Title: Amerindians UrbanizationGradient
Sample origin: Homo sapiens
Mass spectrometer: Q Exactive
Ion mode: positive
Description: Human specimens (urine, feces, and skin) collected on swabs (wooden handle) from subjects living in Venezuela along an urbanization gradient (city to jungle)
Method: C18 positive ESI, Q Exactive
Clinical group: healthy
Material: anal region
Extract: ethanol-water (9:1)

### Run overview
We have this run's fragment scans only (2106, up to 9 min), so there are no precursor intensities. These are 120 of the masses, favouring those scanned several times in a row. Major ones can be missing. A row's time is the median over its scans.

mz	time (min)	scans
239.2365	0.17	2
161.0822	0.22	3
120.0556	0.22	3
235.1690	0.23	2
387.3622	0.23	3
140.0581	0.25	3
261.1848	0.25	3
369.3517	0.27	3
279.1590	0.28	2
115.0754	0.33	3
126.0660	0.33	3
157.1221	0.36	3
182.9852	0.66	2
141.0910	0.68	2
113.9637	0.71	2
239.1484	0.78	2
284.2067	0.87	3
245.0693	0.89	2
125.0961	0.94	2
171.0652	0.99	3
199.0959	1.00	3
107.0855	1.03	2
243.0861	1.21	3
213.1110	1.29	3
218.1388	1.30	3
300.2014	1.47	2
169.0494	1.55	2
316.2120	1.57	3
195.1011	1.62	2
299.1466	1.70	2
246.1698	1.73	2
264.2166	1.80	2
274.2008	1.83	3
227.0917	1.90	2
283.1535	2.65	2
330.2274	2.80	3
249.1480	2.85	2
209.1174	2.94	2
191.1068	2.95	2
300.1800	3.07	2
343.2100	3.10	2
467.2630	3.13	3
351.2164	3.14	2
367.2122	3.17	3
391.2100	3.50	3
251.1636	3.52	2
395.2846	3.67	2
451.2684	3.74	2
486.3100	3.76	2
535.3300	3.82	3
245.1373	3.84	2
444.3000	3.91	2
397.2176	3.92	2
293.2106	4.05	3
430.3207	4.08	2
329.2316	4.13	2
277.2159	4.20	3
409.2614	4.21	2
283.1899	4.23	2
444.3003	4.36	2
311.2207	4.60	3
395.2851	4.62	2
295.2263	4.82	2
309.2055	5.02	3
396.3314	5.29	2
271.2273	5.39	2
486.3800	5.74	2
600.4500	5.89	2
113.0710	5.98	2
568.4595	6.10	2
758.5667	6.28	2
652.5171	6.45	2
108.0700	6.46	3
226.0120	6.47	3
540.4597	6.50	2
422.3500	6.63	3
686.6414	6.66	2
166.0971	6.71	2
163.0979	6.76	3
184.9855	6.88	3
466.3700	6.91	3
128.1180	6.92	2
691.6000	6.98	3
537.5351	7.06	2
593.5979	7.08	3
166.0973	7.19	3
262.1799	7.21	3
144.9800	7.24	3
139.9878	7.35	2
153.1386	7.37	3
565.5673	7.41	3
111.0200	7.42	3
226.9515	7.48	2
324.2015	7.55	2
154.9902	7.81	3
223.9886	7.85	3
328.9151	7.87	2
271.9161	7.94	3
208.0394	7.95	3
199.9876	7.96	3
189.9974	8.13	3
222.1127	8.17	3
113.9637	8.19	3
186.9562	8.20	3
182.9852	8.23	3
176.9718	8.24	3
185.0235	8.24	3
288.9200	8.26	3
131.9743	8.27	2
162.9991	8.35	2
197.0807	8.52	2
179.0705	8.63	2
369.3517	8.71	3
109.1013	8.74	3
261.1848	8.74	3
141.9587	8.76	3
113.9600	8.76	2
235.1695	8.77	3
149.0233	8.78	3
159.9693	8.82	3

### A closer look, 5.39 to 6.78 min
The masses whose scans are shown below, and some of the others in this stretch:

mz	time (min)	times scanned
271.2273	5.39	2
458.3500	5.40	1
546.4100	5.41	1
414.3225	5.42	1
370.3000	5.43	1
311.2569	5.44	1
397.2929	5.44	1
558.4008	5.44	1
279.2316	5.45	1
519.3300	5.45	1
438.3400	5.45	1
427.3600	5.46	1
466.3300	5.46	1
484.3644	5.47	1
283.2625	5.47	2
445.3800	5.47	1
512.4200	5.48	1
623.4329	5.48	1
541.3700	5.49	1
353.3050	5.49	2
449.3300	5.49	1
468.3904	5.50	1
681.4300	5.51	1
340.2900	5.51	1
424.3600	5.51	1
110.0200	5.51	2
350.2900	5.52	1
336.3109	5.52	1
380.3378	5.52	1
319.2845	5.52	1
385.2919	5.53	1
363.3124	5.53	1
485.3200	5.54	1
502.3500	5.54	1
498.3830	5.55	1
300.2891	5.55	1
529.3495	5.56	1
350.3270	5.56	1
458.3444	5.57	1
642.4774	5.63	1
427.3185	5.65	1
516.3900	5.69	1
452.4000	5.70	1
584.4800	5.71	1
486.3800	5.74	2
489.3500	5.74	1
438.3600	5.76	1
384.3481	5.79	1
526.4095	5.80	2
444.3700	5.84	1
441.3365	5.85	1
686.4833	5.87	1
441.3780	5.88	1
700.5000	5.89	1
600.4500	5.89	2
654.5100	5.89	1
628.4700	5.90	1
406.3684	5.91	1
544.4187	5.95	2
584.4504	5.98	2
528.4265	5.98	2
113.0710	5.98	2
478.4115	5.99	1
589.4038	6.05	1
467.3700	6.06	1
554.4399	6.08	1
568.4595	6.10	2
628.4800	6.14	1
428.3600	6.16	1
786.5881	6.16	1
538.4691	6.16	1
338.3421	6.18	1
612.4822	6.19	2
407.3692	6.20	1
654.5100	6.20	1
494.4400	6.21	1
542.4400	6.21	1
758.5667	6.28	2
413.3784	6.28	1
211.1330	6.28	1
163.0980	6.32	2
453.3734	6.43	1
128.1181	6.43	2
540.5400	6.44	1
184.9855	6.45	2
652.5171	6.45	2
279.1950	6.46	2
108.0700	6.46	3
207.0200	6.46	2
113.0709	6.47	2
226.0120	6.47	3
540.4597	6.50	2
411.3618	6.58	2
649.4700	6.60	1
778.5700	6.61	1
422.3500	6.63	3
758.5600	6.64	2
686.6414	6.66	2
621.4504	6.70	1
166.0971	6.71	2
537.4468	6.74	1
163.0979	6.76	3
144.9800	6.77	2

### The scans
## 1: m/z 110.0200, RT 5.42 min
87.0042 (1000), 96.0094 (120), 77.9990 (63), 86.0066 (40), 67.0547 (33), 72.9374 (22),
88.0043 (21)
Likely inorganic or metal-containing ion. A better scan would help confirm this.

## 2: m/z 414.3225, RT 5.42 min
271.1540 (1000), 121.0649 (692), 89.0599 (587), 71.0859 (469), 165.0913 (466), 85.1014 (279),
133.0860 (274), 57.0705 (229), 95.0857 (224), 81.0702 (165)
Tentatively nonoxynol 4, CCCCCCCCCc1ccc(OCCOCCOCCOCCO)cc1 or a related isomer (C23H40O5, [M+NH4]+).
Peak formulas, by exact mass:
271.1540: C14H23O5+ (loss of C9H21N)
165.0913: C10H13O2+
121.0649: C8H9O+
95.0857: C7H11+
85.1014: C6H13+
81.0702: C6H9+
71.0859: C5H11+
57.0705: C4H9+

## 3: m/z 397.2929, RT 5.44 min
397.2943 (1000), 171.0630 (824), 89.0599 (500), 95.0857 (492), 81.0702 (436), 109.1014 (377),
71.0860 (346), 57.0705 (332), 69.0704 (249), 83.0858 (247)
Comes out with scan 2, and together they fit one molecule, C23H40O5, as [M+NH4]+ there and [M+H]+ here. That would make the ion C23H41O5+.
Chance of each structure for C23H40O5 [M+H]+:
CCCCCCC(C)(C)c1ccc(OCCOCCOCCOCCO)cc1, p=0.14
nonoxynol 4, CCCCCCCCCc1ccc(OCCOCCOCCOCCO)cc1, p=0.12
none of these, p=0.74
Peak formulas, by exact mass:
397.2943: precursor
109.1014: C8H13+
95.0857: C7H11+
83.0858: C6H11+
81.0702: C6H9+
71.0860: C5H11+
69.0704: C5H9+
57.0705: C4H9+

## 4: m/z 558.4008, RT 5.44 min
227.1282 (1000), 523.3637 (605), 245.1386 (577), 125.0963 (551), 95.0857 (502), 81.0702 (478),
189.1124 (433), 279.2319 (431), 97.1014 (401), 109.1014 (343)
Ion formula probably C30H56NO8+.
Peak formulas, by exact mass:
523.3637: C30H51O7+ (loss of H2O + NH3)
279.2319: C18H31O2+
245.1386: C12H21O5+
227.1282: C12H19O4+
189.1124: C9H17O4+
109.1014: C8H13+
97.1014: C7H13+
95.0857: C7H11+
81.0702: C6H9+

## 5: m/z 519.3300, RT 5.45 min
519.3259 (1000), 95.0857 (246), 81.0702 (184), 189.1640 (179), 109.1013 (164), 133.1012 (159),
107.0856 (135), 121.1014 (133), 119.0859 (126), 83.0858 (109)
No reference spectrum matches. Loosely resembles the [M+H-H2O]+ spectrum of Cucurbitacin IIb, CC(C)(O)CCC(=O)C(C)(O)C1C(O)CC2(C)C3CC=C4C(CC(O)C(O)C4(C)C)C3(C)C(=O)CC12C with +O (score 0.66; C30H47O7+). Formula candidates: C30H47O7+ 0.45. Fragments with one fitting formula: 119.0859 C9H11+, 109.1013 C8H13+, 107.0856 C8H11+, 95.0857 C7H11+, 83.0858 C6H11+, 81.0702 C6H9+.

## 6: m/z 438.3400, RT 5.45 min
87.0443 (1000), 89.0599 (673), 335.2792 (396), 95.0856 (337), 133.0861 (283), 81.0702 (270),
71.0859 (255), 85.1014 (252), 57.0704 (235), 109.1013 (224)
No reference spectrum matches. Formula candidates: C22H48NO7+ 0.29. Fragments with one fitting formula: 109.1013 C8H13+, 95.0856 C7H11+, 89.0599 C4H9O2+, 87.0443 C4H7O2+, 85.1014 C6H13+, 81.0702 C6H9+, 71.0859 C5H11+, 57.0704 C4H9+.

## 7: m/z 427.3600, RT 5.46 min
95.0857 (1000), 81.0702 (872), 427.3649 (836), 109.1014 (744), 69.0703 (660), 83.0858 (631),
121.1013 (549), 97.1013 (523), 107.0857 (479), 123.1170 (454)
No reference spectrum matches. Formula candidates: C26H51O2S+ 0.46. Fragments with one fitting formula: 123.1170 C9H15+, 109.1014 C8H13+, 107.0857 C8H11+, 97.1013 C7H13+, 95.0857 C7H11+, 83.0858 C6H11+, 81.0702 C6H9+, 69.0703 C5H9+.

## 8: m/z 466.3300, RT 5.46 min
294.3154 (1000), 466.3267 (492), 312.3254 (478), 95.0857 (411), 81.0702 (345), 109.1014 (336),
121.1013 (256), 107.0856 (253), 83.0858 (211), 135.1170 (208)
C23H49NO6P+; most likely C23H48NO6P as [M+H]+. No structure assigned. A better scan would help confirm this.
Peak formulas, by exact mass:
466.3267: precursor
312.3254: C20H42NO+ (loss of C3H7O5P)
294.3154: C20H40N+ (loss of C3H9O6P)
135.1170: C10H15+
109.1014: C8H13+
107.0856: C8H11+
95.0857: C7H11+
83.0858: C6H11+
81.0702: C6H9+

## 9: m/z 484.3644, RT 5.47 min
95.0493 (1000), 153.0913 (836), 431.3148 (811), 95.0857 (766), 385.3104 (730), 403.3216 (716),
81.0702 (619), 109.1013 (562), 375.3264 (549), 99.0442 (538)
Ion formula probably C27H50NO6+. Another ion of the same compound would help confirm this.
Peak formulas, by exact mass:
431.3148: C27H43O4+ (loss of 2 H2O + NH3)
403.3216: C26H43O3+
385.3104: C26H41O2+
375.3264: C25H43O2+ (loss of C2H7NO4)
153.0913: C9H13O2+
109.1013: C8H13+
99.0442: C5H7O2+
95.0857: C7H11+
95.0493: C6H7O+
81.0702: C6H9+

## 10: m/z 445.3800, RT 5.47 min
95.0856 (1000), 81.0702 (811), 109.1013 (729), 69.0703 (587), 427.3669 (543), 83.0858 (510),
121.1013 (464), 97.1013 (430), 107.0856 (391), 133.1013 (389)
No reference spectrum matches. Formula candidates: C28H49N2O2+ 0.83; C31H50Na+ 0.08. The first would be C28H48N2O2 as [M+H]+. Under C28H49N2O2+: assigned ions: 427.3669 C28H47N2O+, 109.1013 C8H13+, 107.0856 C8H11+, 97.1013 C7H13+, 95.0856 C7H11+, 83.0858 C6H11+, 81.0702 C6H9+, 69.0703 C5H9+.

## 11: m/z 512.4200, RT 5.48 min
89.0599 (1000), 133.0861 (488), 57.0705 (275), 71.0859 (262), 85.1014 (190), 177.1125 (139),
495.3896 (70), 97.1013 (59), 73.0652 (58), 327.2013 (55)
Tentatively Dodecylheptaglycol, CCCCCCCCCCCCOCCOCCOCCOCCOCCOCCOCCO or a related isomer (C26H54O8, [M+NH4]+). Class: Organooxygen compounds.
Peak formulas, by exact mass:
495.3896: C26H55O8+ (loss of NH3)
327.2013: C14H31O8+ (loss of C12H27N)
177.1125: C8H17O4+
97.1013: C7H13+
89.0599: C4H9O2+
85.1014: C6H13+
73.0652: C4H9O+
71.0859: C5H11+
57.0705: C4H9+

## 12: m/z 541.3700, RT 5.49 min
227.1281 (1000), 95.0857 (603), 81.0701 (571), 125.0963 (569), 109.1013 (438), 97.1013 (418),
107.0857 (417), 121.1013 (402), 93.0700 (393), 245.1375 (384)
Ion formula probably C30H53O8+.
Peak formulas, by exact mass:
245.1375: C12H21O5+
227.1281: C12H19O4+
109.1013: C8H13+
107.0857: C8H11+
97.1013: C7H13+
95.0857: C7H11+
93.0700: C7H9+
81.0701: C6H9+

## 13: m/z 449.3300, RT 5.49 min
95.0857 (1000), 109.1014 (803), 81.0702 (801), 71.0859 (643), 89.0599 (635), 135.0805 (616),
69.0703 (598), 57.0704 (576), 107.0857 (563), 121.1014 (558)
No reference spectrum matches. Formula candidates: C24H49O5S+ 0.45. Fragments with one fitting formula: 109.1014 C8H13+, 107.0857 C8H11+, 95.0857 C7H11+, 89.0599 C4H9O2+, 81.0702 C6H9+, 71.0859 C5H11+, 69.0703 C5H9+, 57.0704 C4H9+.

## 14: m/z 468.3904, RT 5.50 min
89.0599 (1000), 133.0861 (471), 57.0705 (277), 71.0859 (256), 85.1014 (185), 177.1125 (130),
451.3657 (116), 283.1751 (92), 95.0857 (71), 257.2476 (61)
Tentatively Hexaethylene glycol monododecyl ether, CCCCCCCCCCCCOCCOCCOCCOCCOCCOCCO or a related isomer (C24H50O7, [M+NH4]+). Class: Organooxygen compounds.
Peak formulas, by exact mass:
451.3657: C24H51O7+ (loss of NH3)
283.1751: C12H27O7+ (loss of C12H27N)
257.2476: C16H33O2+
95.0857: C7H11+
85.1014: C6H13+
71.0859: C5H11+
57.0705: C4H9+

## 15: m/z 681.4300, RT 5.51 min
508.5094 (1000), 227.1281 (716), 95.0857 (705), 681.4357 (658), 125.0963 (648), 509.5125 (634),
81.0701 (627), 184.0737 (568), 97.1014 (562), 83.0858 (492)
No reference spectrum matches. No confident formula. Fragments with one fitting formula: 97.1014 C7H13+, 95.0857 C7H11+, 83.0858 C6H11+, 81.0701 C6H9+.

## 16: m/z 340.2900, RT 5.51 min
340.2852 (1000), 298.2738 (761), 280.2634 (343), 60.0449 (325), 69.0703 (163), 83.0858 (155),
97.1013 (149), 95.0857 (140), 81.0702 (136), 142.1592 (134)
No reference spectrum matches. No confident formula. Fragments with one fitting formula: 97.1013 C7H13+, 95.0857 C7H11+, 83.0858 C6H11+, 81.0702 C6H9+, 69.0703 C5H9+, 60.0449 C2H6NO+.

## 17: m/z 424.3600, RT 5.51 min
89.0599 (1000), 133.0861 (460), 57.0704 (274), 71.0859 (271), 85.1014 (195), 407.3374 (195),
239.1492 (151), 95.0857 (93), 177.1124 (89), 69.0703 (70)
Tentatively Laureth-5, CCCCCCCCCCCCOCCOCCOCCOCCOCCO or a related isomer (C22H46O6, [M+NH4]+).
Peak formulas, by exact mass:
407.3374: C22H47O6+ (loss of NH3)
239.1492: C10H23O6+ (loss of C12H27N)
95.0857: C7H11+
85.1014: C6H13+
71.0859: C5H11+
69.0703: C5H9+
57.0704: C4H9+

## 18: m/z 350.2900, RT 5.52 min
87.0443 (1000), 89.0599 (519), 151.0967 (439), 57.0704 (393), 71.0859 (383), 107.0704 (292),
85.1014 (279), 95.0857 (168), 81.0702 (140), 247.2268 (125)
C18H40NO5+; most likely C18H36O5 as [M+NH4]+. No structure assigned.
Chance of each structure for C18H36O5 [M+NH4]+:
4-[2-(2-decoxyethoxy)ethoxy]butanoic acid, CCCCCCCCCCOCCOCCOCCCC(=O)O, p=0.20
none of these, p=0.80
Peak formulas, by exact mass:
247.2268: C14H31O3+ (loss of C4H9NO2)
151.0967: C6H15O4+ (loss of C12H25NO)
107.0704: C4H11O3+
95.0857: C7H11+
87.0443: C4H7O2+
85.1014: C6H13+
81.0702: C6H9+
71.0859: C5H11+
57.0704: C4H9+

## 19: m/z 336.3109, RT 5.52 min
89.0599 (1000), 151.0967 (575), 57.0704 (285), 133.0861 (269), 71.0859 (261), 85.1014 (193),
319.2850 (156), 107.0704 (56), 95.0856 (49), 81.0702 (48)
Likely Triethylene Glycol Monododecyl Ether, CCCCCCCCCCCCOCCOCCOCCO or a close isomer (C18H38O4, [M+NH4]+).
Peak formulas, by exact mass:
319.2850: C18H39O4+ (loss of NH3)
151.0967: C6H15O4+ (loss of C12H27N)
107.0704: C4H11O3+
95.0856: C7H11+
85.1014: C6H13+
81.0702: C6H9+
71.0859: C5H11+
57.0704: C4H9+

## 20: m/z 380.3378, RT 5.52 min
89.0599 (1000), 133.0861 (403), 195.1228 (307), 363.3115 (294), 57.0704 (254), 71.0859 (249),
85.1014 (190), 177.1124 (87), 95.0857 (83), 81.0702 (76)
Likely 3,6,9,12-Tetraoxatetracosan-1-ol, CCCCCCCCCCCCOCCOCCOCCOCCO or a close isomer (C20H42O5, [M+NH4]+).
Peak formulas, by exact mass:
363.3115: C20H43O5+ (loss of NH3)
195.1228: C8H19O5+ (loss of C12H27N)
95.0857: C7H11+
85.1014: C6H13+
81.0702: C6H9+
71.0859: C5H11+
57.0704: C4H9+

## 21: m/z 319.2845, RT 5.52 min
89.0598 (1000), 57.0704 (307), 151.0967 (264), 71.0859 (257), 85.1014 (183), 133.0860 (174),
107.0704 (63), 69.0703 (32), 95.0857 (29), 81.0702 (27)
Appears at about the same time as scan 19, and together they fit one molecule, C18H38O4, as [M+NH4]+ there and [M+H]+ here. Putatively Triethylene Glycol Monododecyl Ether (C18H38O4, [M+H]+): CCCCCCCCCCCCOCCOCCOCCO Chain isomers are possible.
Peak formulas, by exact mass:
151.0967: C6H15O4+ (loss of C12H24)
107.0704: C4H11O3+
85.1014: C6H13+
71.0859: C5H11+
57.0704: C4H9+

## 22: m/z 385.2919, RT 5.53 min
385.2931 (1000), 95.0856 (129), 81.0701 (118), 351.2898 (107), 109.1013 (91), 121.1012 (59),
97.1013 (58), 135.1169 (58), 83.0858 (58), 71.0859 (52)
Appears at about the same time as scan 20, and the two masses fit one molecule, C20H42O5, as [M+NH4]+ there and [M+Na]+ here. Tentatively 3,6,9,12-Tetraoxatetracosan-1-ol, CCCCCCCCCCCCOCCOCCOCCOCCO or a related isomer (C20H42O5, [M+Na]+). Another ion of the same compound would help confirm this.
Peak formulas, by exact mass:
385.2931: precursor
135.1169: C10H15+
109.1013: C8H13+
97.1013: C7H13+
95.0856: C7H11+
83.0858: C6H11+
81.0701: C6H9+
71.0859: C5H11+

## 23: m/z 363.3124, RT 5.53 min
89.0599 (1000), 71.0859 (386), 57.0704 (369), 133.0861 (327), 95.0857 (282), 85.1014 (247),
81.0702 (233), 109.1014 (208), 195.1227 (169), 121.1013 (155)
Comes out with scan 20, and the two masses fit one molecule, C20H42O5, as [M+NH4]+ there and [M+H]+ here. Tentatively 3,6,9,12-Tetraoxatetracosan-1-ol, CCCCCCCCCCCCOCCOCCOCCOCCO or a related isomer (C20H42O5, [M+H]+).
Peak formulas, by exact mass:
195.1227: C8H19O5+ (loss of C12H24)
109.1014: C8H13+
95.0857: C7H11+
85.1014: C6H13+
81.0702: C6H9+
71.0859: C5H11+
57.0704: C4H9+

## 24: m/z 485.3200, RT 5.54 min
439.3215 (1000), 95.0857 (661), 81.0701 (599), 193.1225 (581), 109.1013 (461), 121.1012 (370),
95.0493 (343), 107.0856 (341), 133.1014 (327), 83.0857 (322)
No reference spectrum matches. No confident formula. Fragments with one fitting formula: 109.1013 C8H13+, 107.0856 C8H11+, 95.0857 C7H11+, 83.0857 C6H11+, 81.0701 C6H9+.

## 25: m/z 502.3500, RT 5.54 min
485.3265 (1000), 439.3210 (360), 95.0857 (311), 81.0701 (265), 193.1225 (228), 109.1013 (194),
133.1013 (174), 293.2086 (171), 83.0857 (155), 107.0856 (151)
Ion formula probably C30H48NO5+. Another ion of the same compound would help confirm this.
Peak formulas, by exact mass:
485.3265: C30H45O5+ (loss of NH3)
439.3210: C29H43O3+ (loss of CH5NO2)
193.1225: C12H17O2+
109.1013: C8H13+
107.0856: C8H11+
95.0857: C7H11+
83.0857: C6H11+
81.0701: C6H9+

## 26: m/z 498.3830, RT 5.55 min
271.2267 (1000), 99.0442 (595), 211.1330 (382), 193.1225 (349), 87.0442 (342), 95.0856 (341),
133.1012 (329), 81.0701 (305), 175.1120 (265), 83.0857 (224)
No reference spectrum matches. No confident formula. Fragments with one fitting formula: 95.0856 C7H11+, 87.0442 C4H7O2+, 83.0857 C6H11+, 81.0701 C6H9+.

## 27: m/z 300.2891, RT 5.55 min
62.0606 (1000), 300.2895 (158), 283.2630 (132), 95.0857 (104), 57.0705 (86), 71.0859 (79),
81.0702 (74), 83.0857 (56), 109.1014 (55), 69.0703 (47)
C18H37NO2, seen as [M+H]+. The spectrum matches Palmitoylethanolamide, CCCCCCCCCCCCCCCC(=O)NCCO (MSI level 2). Branching and double-bond position are not determined by this spectrum.
Peak formulas, by exact mass:
300.2895: precursor
283.2630: C18H35O2+ (loss of NH3)
109.1014: C8H13+
95.0857: C7H11+
83.0857: C6H11+
81.0702: C6H9+
71.0859: C5H11+
69.0703: C5H9+
62.0606: C2H8NO+
57.0705: C4H9+

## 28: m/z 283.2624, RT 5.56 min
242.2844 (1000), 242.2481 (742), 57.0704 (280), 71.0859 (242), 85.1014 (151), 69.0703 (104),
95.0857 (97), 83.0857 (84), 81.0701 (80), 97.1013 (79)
Elutes with scan 27, and together they fit one molecule, C18H37NO2, as [M+H]+ there and [M+H-NH3]+ here. So this ion is probably C18H35O2+.

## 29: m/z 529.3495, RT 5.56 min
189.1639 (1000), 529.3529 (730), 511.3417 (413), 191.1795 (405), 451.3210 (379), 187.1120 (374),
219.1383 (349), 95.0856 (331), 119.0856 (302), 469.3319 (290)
C30H50NaO6+; most likely C30H50O6 as [M+Na]+. No structure assigned. A better scan would help confirm this.
Peak formulas, by exact mass:
529.3529: precursor
511.3417: C30H48NaO5+ (loss of H2O)
219.1383: C14H19O2+
191.1795: C14H23+
189.1639: C14H21+
187.1120: C13H15O+
119.0856: C9H11+
95.0856: C7H11+

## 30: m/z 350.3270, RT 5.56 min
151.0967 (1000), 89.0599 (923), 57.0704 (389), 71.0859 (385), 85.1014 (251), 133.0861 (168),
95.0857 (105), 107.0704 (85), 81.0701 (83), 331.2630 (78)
Tentatively 2-[2-(2-tridecoxyethoxy)ethoxy]ethanol, CCCCCCCCCCCCCOCCOCCOCCO or a related isomer (C19H40O4, [M+NH4]+). Class: Organooxygen compounds.
Peak formulas, by exact mass:
151.0967: C6H15O4+ (loss of C13H29N)
107.0704: C4H11O3+
95.0857: C7H11+
85.1014: C6H13+
81.0701: C6H9+
71.0859: C5H11+
57.0704: C4H9+

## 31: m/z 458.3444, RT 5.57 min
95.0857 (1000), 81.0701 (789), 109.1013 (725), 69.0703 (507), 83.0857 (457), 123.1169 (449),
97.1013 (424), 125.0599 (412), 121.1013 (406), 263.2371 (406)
C25H48NO6+; most likely C25H44O6 as [M+NH4]+. No structure assigned.
Peak formulas, by exact mass:
263.2371: C18H31O+ (loss of C7H17NO5)
125.0599: C7H9O2+
123.1169: C9H15+
109.1013: C8H13+
97.1013: C7H13+
95.0857: C7H11+
83.0857: C6H11+
81.0701: C6H9+
69.0703: C5H9+

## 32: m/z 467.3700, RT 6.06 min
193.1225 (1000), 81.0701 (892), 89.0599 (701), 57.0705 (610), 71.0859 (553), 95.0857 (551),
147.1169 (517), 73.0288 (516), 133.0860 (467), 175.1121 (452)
Ion formula probably C28H51O5+.
Peak formulas, by exact mass:
193.1225: C12H17O2+
175.1121: C12H15O+
147.1169: C11H15+
95.0857: C7H11+
81.0701: C6H9+
73.0288: C3H5O2+
71.0859: C5H11+
57.0705: C4H9+

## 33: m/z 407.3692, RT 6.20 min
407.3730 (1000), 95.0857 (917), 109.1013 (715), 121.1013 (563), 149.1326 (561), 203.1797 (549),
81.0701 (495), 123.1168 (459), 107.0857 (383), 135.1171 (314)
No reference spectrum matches. Formula candidates: C30H47+ 0.51. Under C30H47+: fragments: 203.1797 C15H23+, 149.1326 C11H17+, 135.1171 C10H15+, 123.1168 C9H15+, 109.1013 C8H13+, 107.0857 C8H11+, 95.0857 C7H11+, 81.0701 C6H9+.

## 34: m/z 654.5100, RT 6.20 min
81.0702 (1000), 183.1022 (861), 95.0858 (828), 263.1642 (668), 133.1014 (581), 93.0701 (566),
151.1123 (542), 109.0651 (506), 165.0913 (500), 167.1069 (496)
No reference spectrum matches. Formula candidates: C41H68NO5+ 0.62. The first would be C41H64O5 as [M+NH4]+. Under C41H68NO5+: assigned product ions: 263.1642 C16H23O3+, 183.1022 C10H15O3+, 167.1069 C10H15O2+, 165.0913 C10H13O2+, 151.1123 C10H15O+, 109.0651 C7H9O+, 95.0858 C7H11+, 93.0701 C7H9+, 81.0702 C6H9+.

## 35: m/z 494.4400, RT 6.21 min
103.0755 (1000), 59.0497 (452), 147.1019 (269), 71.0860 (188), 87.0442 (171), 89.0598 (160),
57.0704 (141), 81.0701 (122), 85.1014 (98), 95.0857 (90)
C27H60NO6+; most likely C27H56O6 as [M+NH4]+. No structure assigned.
Chance of each structure for C27H56O6 [M+NH4]+:
CCCCCCCCCCCCCCCCOCCOCCOCCOCCOCCOC, p=0.35
CCCCCCCCCCCCCCCCOCC(COCCOCCOCCOC)OC (in silico), p=0.03
none of these, p=0.62
Peak formulas, by exact mass:
147.1019: C7H15O3+
103.0755: C5H11O2+
95.0857: C7H11+
87.0442: C4H7O2+
85.1014: C6H13+
81.0701: C6H9+
71.0860: C5H11+
59.0497: C3H7O+
57.0704: C4H9+

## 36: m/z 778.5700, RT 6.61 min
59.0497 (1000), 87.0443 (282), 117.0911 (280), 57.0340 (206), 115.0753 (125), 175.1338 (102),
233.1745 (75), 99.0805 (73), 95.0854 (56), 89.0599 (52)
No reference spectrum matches. No confident formula. Fragments with one fitting formula: 95.0854 C7H11+, 89.0599 C4H9O2+, 87.0443 C4H7O2+, 59.0497 C3H7O+, 57.0340 C3H5O+.

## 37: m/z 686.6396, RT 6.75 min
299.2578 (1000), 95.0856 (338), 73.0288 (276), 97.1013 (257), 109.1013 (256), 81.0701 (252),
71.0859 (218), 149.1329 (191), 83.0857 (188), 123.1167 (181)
C45H84NO3+; most likely C45H80O3 as [M+NH4]+. No structure assigned.
Peak formulas, by exact mass:
299.2578: C18H35O3+
149.1329: C11H17+
123.1167: C9H15+
109.1013: C8H13+
97.1013: C7H13+
95.0856: C7H11+
83.0857: C6H11+
81.0701: C6H9+
73.0288: C3H5O2+
71.0859: C5H11+

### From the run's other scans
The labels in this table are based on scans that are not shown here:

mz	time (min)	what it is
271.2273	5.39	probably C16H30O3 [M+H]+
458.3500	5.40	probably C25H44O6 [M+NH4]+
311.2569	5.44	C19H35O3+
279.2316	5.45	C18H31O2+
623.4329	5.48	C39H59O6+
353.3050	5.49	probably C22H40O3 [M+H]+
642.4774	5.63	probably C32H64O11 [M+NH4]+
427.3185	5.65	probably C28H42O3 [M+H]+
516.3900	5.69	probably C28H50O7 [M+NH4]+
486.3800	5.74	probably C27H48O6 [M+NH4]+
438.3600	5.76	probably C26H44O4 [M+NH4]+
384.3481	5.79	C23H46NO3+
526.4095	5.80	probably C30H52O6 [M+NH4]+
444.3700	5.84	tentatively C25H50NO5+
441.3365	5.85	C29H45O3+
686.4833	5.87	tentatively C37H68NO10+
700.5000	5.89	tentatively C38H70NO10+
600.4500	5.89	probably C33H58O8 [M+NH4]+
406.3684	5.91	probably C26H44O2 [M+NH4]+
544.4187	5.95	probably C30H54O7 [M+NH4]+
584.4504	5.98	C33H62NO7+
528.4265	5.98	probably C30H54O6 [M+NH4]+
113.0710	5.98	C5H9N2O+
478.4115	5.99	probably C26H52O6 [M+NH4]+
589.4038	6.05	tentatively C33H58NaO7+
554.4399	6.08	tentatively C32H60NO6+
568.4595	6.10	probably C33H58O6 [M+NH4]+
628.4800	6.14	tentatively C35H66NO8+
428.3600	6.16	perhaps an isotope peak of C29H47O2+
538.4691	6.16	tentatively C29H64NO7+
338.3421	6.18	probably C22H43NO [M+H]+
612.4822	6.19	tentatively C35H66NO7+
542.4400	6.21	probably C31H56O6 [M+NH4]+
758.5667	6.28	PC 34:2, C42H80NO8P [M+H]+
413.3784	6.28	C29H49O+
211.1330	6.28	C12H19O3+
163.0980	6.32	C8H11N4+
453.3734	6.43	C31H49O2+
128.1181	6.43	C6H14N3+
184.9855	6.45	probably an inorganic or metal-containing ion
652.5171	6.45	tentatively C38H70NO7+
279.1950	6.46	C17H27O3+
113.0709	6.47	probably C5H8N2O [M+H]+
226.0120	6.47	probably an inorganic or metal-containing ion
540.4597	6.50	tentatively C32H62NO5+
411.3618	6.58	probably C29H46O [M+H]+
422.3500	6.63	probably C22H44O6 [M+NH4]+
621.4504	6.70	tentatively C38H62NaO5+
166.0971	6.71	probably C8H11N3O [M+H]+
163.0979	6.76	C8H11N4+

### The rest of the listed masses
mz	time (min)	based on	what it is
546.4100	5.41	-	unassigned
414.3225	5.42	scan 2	tentatively nonoxynol 4 or an isomer, C23H40O5 [M+NH4]+, usually a lab contaminant
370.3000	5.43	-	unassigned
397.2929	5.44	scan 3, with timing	probably [M+H]+ of the molecule that gives 414.3225 (tentatively nonoxynol 4 or an isomer), usually a lab contaminant
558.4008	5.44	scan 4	tentatively C30H56NO8+
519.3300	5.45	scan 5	unassigned
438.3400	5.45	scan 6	unassigned
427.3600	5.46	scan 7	unassigned
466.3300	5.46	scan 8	probably C23H48NO6P [M+H]+
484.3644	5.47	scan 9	tentatively C27H50NO6+
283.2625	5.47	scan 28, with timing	probably [M+H-NH3]+ of the molecule that gives 300.2891 (putatively Palmitoylethanolamide or an isomer)
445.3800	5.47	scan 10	unassigned
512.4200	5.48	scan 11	tentatively Dodecylheptaglycol or an isomer, C26H54O8 [M+NH4]+, usually a lab contaminant
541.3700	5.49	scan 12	tentatively C30H53O8+
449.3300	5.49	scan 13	unassigned
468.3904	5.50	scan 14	tentatively Hexaethylene glycol monododecyl ether or an isomer, C24H50O7 [M+NH4]+, usually a lab contaminant
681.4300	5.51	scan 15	unassigned
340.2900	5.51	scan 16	unassigned
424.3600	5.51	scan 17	tentatively Laureth-5 or an isomer, C22H46O6 [M+NH4]+, usually a lab contaminant
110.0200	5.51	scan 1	probably an inorganic or metal-containing ion
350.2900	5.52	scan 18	probably C18H36O5 [M+NH4]+
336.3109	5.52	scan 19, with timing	probably [M+NH4]+ of the molecule that gives 319.2845 (putatively Triethylene Glycol Monododecyl Ether or an isomer), usually a lab contaminant
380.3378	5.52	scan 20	likely 3,6,9,12-Tetraoxatetracosan-1-ol or an isomer, C20H42O5 [M+NH4]+, usually a lab contaminant
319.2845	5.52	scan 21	putatively Triethylene Glycol Monododecyl Ether or an isomer, C18H38O4 [M+H]+, usually a lab contaminant
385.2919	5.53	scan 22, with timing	probably [M+Na]+ of the molecule that gives 380.3378 (likely 3,6,9,12-Tetraoxatetracosan-1-ol or an isomer), usually a lab contaminant
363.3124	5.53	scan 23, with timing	probably [M+H]+ of the molecule that gives 380.3378 (likely 3,6,9,12-Tetraoxatetracosan-1-ol or an isomer), usually a lab contaminant
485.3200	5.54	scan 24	unassigned
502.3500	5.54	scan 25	tentatively C30H48NO5+
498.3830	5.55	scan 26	unassigned
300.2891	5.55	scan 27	putatively Palmitoylethanolamide or an isomer, C18H37NO2 [M+H]+
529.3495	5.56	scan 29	probably C30H50O6 [M+Na]+
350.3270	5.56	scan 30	tentatively 2-[2-(2-tridecoxyethoxy)ethoxy]ethanol or an isomer, C19H40O4 [M+NH4]+, usually a lab contaminant
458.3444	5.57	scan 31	probably C25H44O6 [M+NH4]+
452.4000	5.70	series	likely a PEG-type polymer or detergent, in a series with steps of C2H4O
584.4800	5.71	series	likely a PEG-type polymer or detergent, in a series with steps of C2H4O
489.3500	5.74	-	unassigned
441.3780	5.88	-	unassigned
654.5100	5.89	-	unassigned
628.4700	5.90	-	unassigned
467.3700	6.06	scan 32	tentatively C28H51O5+
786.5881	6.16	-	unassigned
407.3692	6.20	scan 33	unassigned
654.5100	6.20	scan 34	unassigned
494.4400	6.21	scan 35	probably C27H56O6 [M+NH4]+
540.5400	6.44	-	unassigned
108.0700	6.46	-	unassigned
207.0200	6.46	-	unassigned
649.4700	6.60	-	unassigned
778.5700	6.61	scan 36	unassigned
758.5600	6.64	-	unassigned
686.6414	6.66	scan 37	probably C45H80O3 [M+NH4]+
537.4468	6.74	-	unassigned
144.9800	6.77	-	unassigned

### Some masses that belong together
- At 5.42 min, 2 masses probably come from one molecule, tentatively nonoxynol 4 or an isomer (C23H40O5), usually a lab contaminant: 414.3225 [M+NH4]+ and 397.2929 [M+H]+.
- At 5.52 min, 3 masses probably come from one molecule, likely 3,6,9,12-Tetraoxatetracosan-1-ol or an isomer (C20H42O5), usually a lab contaminant: 380.3378 [M+NH4]+, 363.3124 [M+H]+ and 385.2919 [M+Na]+.
- At 5.52 min, 2 masses probably come from one molecule, putatively Triethylene Glycol Monododecyl Ether or an isomer (C18H38O4), usually a lab contaminant: 319.2845 [M+H]+ and 336.3109 [M+NH4]+.
- At 5.55 min, 2 masses probably come from one molecule, putatively Palmitoylethanolamide or an isomer (C18H37NO2): 300.2891 [M+H]+ and 283.2625 [M+H-NH3]+.